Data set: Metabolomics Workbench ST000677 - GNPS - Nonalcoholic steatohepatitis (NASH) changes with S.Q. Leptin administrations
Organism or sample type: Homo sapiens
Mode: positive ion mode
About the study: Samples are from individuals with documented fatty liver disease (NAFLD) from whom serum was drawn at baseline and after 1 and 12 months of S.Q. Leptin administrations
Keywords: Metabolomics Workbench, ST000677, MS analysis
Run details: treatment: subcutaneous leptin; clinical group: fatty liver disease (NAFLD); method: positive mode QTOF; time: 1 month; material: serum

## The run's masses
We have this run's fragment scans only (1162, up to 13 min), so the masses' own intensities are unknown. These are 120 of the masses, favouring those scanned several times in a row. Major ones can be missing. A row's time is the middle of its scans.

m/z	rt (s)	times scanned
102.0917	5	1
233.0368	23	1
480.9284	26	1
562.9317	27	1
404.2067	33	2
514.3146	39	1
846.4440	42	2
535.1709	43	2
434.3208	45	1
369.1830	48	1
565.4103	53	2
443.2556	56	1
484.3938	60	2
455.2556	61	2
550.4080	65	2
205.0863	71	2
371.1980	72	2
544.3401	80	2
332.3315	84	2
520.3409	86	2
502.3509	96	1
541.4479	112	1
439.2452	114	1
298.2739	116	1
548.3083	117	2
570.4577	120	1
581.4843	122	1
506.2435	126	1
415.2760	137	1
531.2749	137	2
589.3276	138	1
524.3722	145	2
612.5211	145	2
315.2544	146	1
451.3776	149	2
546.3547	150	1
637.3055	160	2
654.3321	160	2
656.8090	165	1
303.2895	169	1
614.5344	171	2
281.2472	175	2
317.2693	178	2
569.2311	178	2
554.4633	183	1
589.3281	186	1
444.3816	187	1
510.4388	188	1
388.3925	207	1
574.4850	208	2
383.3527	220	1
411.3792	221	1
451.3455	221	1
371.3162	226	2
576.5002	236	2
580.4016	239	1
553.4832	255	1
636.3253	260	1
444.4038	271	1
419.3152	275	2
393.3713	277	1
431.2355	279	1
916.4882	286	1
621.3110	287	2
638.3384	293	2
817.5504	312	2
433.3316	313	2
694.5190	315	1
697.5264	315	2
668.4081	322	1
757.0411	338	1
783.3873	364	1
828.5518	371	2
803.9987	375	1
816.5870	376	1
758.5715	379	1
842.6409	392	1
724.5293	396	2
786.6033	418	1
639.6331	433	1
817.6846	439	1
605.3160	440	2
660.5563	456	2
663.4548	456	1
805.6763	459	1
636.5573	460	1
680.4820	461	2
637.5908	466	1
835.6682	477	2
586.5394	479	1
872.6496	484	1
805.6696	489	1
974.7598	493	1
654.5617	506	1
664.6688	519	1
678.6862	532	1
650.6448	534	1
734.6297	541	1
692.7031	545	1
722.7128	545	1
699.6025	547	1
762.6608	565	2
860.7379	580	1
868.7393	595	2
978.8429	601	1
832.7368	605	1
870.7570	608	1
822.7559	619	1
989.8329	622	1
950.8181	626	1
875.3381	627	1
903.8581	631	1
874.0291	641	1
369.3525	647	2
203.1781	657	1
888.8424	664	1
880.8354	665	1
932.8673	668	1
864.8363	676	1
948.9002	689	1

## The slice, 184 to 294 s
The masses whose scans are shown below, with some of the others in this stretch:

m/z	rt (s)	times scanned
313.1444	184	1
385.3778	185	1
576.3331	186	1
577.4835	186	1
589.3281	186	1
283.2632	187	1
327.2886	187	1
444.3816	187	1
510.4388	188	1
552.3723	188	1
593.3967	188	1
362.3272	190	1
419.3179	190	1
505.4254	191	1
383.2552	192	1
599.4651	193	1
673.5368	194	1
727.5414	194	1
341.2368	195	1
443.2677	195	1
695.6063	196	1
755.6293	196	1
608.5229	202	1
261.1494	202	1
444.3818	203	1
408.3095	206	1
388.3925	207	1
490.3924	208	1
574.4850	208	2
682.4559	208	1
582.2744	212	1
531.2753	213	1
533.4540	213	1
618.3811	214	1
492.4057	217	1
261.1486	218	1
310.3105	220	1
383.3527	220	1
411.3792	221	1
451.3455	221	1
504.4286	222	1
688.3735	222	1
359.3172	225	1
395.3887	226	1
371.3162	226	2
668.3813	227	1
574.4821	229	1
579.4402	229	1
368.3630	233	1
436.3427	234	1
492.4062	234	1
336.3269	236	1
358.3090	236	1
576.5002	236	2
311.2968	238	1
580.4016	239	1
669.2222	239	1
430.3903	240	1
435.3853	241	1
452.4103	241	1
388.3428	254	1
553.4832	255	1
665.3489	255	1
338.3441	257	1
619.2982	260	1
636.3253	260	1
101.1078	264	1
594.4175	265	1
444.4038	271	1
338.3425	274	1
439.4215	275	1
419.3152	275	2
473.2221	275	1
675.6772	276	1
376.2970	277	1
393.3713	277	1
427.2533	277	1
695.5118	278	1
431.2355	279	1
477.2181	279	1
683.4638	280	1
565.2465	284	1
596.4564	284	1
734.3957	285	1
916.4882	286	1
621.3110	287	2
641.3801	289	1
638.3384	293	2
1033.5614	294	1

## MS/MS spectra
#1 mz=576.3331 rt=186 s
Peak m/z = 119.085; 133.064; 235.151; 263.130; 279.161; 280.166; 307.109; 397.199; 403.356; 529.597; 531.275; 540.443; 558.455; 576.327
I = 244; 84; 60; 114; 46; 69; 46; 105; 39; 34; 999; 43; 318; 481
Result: Neutral losses: C2H7N to 531.275. Small ions: 119.085 C9H11+.

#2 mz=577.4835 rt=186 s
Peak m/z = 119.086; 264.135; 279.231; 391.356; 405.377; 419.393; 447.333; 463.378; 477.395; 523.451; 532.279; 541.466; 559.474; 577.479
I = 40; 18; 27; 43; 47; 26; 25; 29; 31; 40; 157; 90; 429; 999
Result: Ion formula probably C36H65O5+.
Fragment ions: 119.086: C9H11+; 279.231: C18H31O2+; 391.356: C26H47O2+ (C10H18O3 lost); 463.378: C29H51O4+ (C7H14O lost); 477.395: C30H53O4+ (C6H12O lost); 523.451: C36H59O2+ (3 H2O lost); 559.474: C36H63O4+ (H2O lost); 577.479: C36H65O5+ (precursor)

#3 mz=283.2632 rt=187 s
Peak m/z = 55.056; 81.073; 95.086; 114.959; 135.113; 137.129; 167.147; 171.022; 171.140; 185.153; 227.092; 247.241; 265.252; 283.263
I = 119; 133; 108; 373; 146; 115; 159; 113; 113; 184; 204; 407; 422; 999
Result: Ion formula C18H35O2+; adduct and structure open.

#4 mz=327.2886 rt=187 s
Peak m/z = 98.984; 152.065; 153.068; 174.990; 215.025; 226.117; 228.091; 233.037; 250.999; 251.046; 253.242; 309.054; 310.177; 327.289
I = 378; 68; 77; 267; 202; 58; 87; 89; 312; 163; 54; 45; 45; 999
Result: No annotation.

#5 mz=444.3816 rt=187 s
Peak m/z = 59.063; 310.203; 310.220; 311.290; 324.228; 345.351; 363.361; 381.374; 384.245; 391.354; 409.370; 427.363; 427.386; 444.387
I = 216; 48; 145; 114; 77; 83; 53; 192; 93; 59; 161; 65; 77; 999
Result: Unassigned.

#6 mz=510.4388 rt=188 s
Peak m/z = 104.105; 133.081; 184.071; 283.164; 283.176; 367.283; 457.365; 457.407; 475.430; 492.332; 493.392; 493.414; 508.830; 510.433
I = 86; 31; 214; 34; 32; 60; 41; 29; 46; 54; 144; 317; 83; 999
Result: No annotation.

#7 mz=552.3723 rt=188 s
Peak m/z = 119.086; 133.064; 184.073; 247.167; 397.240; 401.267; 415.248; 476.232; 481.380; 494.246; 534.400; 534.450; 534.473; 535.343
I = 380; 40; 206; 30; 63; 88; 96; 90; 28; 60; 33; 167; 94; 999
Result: Neutral losses: NH3 to 535.343. Small ions: 119.086 C9H11+.

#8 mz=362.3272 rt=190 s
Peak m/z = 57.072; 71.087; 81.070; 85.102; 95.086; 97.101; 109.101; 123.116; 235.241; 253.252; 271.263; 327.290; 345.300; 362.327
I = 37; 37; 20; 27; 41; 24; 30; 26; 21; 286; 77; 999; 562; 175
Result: Likely the lipid MG 17:0 (C20H40O4, [M+NH4]+).
Fragment ions: 95.086: C7H11+; 253.252: C17H33O+; 271.263: C17H35O2+ (C3H9NO2 lost); 327.290: C20H39O3+ (H2O + NH3 lost); 345.300: C20H41O4+ (NH3 lost); 362.327: C20H44NO4+ (precursor)

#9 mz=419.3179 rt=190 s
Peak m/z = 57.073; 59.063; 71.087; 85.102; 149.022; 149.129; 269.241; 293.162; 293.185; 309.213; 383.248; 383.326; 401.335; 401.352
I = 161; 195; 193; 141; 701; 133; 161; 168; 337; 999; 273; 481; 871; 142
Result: Ion formula probably C26H43O4+. The call may need more than this one scan.

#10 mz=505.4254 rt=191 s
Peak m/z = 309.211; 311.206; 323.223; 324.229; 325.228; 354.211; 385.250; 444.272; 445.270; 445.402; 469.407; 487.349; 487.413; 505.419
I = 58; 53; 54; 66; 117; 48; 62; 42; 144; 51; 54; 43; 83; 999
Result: Neutral losses: H2O to 487.413, C2H4O2 to 445.402.

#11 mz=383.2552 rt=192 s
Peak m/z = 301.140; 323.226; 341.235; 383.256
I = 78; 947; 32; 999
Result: Appears at about the same time as scan 8, and the two masses fit one molecule, C20H40O4, as [M+NH4]+ there and [M+K]+ here. The ion is then C20H40KO4+.

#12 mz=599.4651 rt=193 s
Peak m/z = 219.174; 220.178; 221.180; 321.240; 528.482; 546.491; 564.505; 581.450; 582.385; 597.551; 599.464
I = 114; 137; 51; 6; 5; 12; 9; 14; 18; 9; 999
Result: Ion formula probably C36H64NaO5+. This ion alone may not settle the call.

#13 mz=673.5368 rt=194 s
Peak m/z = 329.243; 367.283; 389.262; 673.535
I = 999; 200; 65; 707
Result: Formula candidates: C37H73N2O8+, score 0.21.

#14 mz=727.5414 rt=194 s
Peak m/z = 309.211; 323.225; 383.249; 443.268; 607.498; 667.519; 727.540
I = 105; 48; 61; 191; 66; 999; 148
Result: Neutral losses: C2H4O2 to 667.519. Formula candidates: C38H81O8P2+, score 0.32; C40H76N2O7P+, score 0.09.

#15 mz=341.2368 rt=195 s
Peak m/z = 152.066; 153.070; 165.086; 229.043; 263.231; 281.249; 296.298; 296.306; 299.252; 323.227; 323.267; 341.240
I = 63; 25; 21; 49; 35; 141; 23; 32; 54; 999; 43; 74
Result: Formula candidates: C17H33N4OS+, score 0.27.

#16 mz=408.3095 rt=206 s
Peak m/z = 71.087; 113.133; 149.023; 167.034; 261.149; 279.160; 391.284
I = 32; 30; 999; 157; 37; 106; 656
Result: Likely formula C24H38O4 ([M+NH4]+, ion C24H42NO4+).
Fragment ions: 149.023: C8H5O3+; 167.034: C8H7O4+; 279.160: C16H23O4+ (C8H19N lost); 391.284: C24H39O4+ (NH3 lost)

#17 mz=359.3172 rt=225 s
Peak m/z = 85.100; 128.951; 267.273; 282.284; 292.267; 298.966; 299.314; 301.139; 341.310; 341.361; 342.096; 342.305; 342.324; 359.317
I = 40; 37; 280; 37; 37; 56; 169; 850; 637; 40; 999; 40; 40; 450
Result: Ion formula C21H43O4+; adduct and structure open. A better scan would help confirm this.

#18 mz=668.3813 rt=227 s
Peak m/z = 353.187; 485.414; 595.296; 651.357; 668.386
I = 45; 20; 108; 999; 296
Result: Formula candidates: C38H55ClN3O5+, score 0.15.

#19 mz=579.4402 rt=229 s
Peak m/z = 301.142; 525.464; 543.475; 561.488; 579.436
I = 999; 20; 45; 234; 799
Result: Formula candidates: C38H59O4+, score 0.35.

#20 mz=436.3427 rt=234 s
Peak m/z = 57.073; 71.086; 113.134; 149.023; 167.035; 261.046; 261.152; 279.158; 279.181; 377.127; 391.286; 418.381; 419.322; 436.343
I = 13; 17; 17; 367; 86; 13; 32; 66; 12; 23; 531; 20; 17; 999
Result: Likely formula C26H42O4 ([M+NH4]+, ion C26H46NO4+).
Fragment ions: 149.023: C8H5O3+; 279.158: C16H23O4+ (C10H23N lost); 391.286: C24H39O4+ (C2H7N lost); 436.343: C26H46NO4+ (precursor)

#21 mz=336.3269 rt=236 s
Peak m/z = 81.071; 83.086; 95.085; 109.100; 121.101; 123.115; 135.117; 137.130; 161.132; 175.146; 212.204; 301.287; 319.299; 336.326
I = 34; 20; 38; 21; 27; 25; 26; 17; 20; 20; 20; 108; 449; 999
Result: Ion formula C22H42NO+; adduct and structure open.
Fragment ions: 83.086: C6H11+; 95.085: C7H11+; 109.100: C8H13+; 121.101: C9H13+; 135.117: C10H15+; 161.132: C12H17+; 301.287: C22H37+ (H2O + NH3 lost); 319.299: C22H39O+ (NH3 lost); 336.326: C22H42NO+ (precursor)

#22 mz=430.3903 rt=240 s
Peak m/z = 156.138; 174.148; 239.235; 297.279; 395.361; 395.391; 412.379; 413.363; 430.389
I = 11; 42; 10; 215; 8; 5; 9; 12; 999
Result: Likely formula C25H51NO4 ([M+H]+, ion C25H52NO4+).
Possible structures for C25H51NO4 [M+H]+ (probability): CCCCCCCCCCCCCCCC(=O)OC(C)CN(CC(C)O)CC(C)O (in silico): 0.17; other: 0.83
Fragment ions: 156.138: C9H18NO+; 174.148: C9H20NO2+; 297.279: C19H37O2+ (C6H15NO2 lost); 412.379: C25H50NO3+ (H2O lost); 413.363: C25H49O4+ (NH3 lost); 430.389: C25H52NO4+ (precursor)

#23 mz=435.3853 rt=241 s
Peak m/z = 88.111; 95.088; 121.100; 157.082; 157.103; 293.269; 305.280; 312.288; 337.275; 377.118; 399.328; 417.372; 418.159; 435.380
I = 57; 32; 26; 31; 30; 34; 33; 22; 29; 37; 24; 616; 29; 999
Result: Ion formula probably C28H51O3+.
Possible structures for C28H50O3 [M+H]+ (probability): CCCCCC=CCC=CCCCCCCCC(O)CC1OC(=O)C1CCCCCC: 0.08; CCCCCC=CCC=CCCCCCCCC(O)CC1(CCCCCC)CC(=O)O1: 0.03; CCC(O)CCC(C)(C)C1CCC2(C)C(C(C)CCC=O)CCC2C1C(=O)C(C)CC: 0.03; other: 0.86
Fragment ions: 337.275: C21H37O3+ (C7H14 lost); 417.372: C28H49O2+ (H2O lost); 435.380: C28H51O3+ (precursor)

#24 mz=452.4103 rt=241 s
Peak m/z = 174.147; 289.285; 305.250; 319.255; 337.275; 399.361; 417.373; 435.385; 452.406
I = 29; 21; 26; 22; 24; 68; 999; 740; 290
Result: Ion formula probably C28H54NO3+.
Fragment ions: 399.361: C28H47O+ (2 H2O + NH3 lost); 417.373: C28H49O2+ (H2O + NH3 lost); 435.385: C28H51O3+ (NH3 lost); 452.406: C28H54NO3+ (precursor)

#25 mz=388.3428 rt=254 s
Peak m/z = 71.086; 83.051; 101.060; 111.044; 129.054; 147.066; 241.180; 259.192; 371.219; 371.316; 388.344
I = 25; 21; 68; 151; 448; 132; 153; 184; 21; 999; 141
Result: Ion formula C22H46NO4+; adduct and structure open.
Fragment ions: 101.060: C5H9O2+; 111.044: C6H7O2+; 129.054: C6H9O3+; 147.066: C6H11O4+; 259.192: C14H27O4+ (C8H19N lost); 371.316: C22H43O4+ (NH3 lost); 388.344: C22H46NO4+ (precursor)

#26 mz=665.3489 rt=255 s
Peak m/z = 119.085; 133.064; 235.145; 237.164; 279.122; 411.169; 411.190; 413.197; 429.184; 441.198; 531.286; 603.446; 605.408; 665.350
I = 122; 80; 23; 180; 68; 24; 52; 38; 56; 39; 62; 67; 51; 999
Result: Small ions: 119.085 C9H11+.

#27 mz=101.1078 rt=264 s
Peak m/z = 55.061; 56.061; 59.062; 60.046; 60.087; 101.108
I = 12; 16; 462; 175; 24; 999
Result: Ion formula probably C5H13N2+. May be an in-source fragment.

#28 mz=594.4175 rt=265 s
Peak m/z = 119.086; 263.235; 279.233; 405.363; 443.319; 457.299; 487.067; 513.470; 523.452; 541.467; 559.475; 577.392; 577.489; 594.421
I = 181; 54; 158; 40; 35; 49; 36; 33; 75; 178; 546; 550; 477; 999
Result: Neutral losses: NH3 to 577.392. Small ions: 119.086 C9H11+.

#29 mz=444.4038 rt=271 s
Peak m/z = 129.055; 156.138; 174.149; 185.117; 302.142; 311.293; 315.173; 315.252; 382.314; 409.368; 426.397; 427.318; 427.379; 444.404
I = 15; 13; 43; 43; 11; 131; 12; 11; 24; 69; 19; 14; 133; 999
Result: Ion formula probably C26H54NO4+.
Fragment ions: 129.055: C6H9O3+; 156.138: C9H18NO+; 174.149: C9H20NO2+; 185.117: C10H17O3+; 311.293: C20H39O2+ (C6H15NO2 lost); 315.252: C18H35O4+ (C8H19N lost); 409.368: C26H49O3+ (H2O + NH3 lost); 427.379: C26H51O4+ (NH3 lost); 444.404: C26H54NO4+ (precursor)

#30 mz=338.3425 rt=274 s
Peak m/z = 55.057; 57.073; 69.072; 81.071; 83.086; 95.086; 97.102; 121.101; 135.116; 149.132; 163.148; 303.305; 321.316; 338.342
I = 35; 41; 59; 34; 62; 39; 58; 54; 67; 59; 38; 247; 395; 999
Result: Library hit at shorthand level: FA 22:1 amide | C22H43NO | [M+H]+.
Fragment ions: 81.071: C6H9+; 83.086: C6H11+; 95.086: C7H11+; 97.102: C7H13+; 121.101: C9H13+; 135.116: C10H15+; 149.132: C11H17+; 163.148: C12H19+; 303.305: C22H39+ (H2O + NH3 lost); 321.316: C22H41O+ (NH3 lost); 338.342: C22H44NO+ (precursor)

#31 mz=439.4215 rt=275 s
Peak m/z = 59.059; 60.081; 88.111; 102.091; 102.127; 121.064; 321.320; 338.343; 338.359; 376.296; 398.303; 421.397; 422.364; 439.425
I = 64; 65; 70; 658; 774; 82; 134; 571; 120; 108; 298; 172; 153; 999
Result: Small ions: 60.081 C3H10N+, 59.059 C2H7N2+.

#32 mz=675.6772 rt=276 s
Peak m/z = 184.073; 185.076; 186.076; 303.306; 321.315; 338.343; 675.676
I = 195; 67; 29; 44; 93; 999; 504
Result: Elutes with scan 30, and together they fit one molecule, C22H43NO, as [M+H]+ there and [2M+H]+ here. The ion is then C44H87N2O2+.
Fragment ions: 303.306: C22H39+; 321.315: C22H41O+; 338.343: C22H44NO+; 675.676: C44H87N2O2+ (precursor)

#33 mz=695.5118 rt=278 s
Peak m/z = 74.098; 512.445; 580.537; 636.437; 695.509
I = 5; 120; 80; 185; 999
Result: Lipid SM 32:2;O2 (C37H73N2O6P, [M+Na]+); chains and positions are not fixed.
Fragment ions: 636.437: C34H64NNaO6P+ (C3H9N lost); 695.509: C37H73N2NaO6P+ (precursor)

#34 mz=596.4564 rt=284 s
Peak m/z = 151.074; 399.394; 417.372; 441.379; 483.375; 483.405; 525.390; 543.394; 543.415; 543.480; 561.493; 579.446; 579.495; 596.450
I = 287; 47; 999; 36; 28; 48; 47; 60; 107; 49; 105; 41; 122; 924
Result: Likely formula C34H58O7 ([M+NH4]+, ion C34H62NO7+).
Possible structures for C34H58O7 [M+NH4]+ (probability): Cc1c(OC2OC(CO)C(O)C(O)C2O)cc2c(c1C)OC(C)(CCCC(C)CCCC(C)CCCC(C)C)CC2 (in silico): 0.08; Cc1c(C)c2c(c(C3OC(CO)C(O)C(O)C3O)c1O)CCC(C)(CCCC(C)CCCC(C)CCCC(C)C)O2: 0.05; other: 0.87
Fragment ions: 151.074: C9H11O2+; 417.372: C28H49O2+ (C6H13NO5 lost); 483.405: C29H55O5+ (C5H7NO2 lost); 596.450: C34H62NO7+ (precursor)

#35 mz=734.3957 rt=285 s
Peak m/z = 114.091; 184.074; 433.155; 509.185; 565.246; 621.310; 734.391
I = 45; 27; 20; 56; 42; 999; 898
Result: Formula candidates: C35H60NO15+, score 0.63. If C35H60NO15+: fragments: 621.310 C29H49O14+, 565.246 C25H41O14+, 509.185 C21H33O14+.

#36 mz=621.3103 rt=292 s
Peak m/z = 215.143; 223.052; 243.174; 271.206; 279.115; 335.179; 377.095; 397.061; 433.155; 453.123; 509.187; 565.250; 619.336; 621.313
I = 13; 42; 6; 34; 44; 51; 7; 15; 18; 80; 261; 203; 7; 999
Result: Likely formula C33H50O7P2 ([M+H]+, ion C33H51O7P2+). Class: Benzene and substituted derivatives.
Fragment ions: 215.143: C15H19O+; 223.052: C11H12O3P+; 271.206: C19H27O+; 397.061: C17H19O7P2+; 433.155: C19H31O7P2+ (C14H20 lost); 453.123: C21H27O7P2+ (C12H24 lost); 509.187: C25H35O7P2+ (C8H16 lost); 565.250: C29H43O7P2+ (C4H8 lost); 621.313: C33H51O7P2+ (precursor)

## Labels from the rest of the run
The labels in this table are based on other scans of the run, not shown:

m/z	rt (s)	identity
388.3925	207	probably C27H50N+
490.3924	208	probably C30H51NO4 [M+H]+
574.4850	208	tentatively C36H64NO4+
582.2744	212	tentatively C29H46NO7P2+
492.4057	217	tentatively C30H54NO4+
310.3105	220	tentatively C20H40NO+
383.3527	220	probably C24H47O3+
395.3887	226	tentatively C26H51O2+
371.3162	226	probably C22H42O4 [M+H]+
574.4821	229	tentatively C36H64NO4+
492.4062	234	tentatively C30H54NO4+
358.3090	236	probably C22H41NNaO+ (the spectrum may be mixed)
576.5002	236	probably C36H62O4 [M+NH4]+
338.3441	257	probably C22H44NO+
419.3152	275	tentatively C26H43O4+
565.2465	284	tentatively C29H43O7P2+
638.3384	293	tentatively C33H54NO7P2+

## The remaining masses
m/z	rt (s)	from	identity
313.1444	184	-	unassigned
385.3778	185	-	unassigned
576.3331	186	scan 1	unassigned
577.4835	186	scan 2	tentatively C36H65O5+
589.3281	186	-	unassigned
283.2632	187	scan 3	probably C18H35O2+
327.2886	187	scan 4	unassigned
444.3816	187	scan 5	unassigned
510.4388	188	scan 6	unassigned
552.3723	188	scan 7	unassigned
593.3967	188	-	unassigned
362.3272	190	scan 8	likely MG 17:0, C20H40O4 [M+NH4]+
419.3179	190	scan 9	tentatively C26H43O4+
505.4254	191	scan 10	unassigned
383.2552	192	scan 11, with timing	probably [M+K]+ of the molecule that gives 362.3272 (likely MG 17:0)
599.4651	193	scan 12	tentatively C36H64NaO5+
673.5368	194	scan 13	unassigned
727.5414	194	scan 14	unassigned
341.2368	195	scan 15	unassigned
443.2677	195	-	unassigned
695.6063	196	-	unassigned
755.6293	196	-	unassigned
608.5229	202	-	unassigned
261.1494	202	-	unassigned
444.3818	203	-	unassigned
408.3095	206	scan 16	probably C24H38O4 [M+NH4]+
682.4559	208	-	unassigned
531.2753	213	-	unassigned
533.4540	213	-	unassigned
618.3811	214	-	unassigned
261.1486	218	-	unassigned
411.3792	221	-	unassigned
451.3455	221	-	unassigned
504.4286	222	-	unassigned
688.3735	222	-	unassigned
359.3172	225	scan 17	probably C21H43O4+
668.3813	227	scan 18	unassigned
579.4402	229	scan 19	unassigned
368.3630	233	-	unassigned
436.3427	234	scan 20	probably C26H42O4 [M+NH4]+
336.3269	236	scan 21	C22H42NO+
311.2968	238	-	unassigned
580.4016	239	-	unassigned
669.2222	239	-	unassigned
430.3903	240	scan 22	probably C25H51NO4 [M+H]+
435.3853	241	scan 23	tentatively C28H51O3+
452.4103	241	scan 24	tentatively C28H54NO3+
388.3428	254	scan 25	C22H46NO4+
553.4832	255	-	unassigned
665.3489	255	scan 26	unassigned
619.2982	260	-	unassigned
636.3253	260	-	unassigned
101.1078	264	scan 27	tentatively C5H13N2+
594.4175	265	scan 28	unassigned
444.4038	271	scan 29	tentatively C26H54NO4+
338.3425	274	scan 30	putatively FA 22:1 amide, C22H43NO [M+H]+, usually a lab contaminant
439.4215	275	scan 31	unassigned
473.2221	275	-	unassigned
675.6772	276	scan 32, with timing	probably [2M+H]+ of the molecule that gives 338.3425 (putatively FA 22:1 amide), usually a lab contaminant
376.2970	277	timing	probably [M+K]+ of the molecule that gives 338.3425 (putatively FA 22:1 amide), usually a lab contaminant
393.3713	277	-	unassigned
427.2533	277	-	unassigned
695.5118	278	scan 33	SM 32:2;O2, C37H73N2O6P [M+Na]+
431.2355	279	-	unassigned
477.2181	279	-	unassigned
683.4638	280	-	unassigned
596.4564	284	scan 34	probably C34H58O7 [M+NH4]+
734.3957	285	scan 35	unassigned
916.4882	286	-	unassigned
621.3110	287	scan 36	probably C33H50O7P2 [M+H]+
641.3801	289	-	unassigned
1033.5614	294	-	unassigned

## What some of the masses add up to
- At 190 s, 2 masses probably come from one molecule, likely MG 17:0 (C20H40O4): 362.3272 [M+NH4]+ and 383.2552 [M+K]+.
- At 274 s, 3 masses probably come from one molecule, putatively FA 22:1 amide (C22H43NO), usually a lab contaminant: 338.3425 [M+H]+, 376.2970 [M+K]+ and 675.6772 [2M+H]+.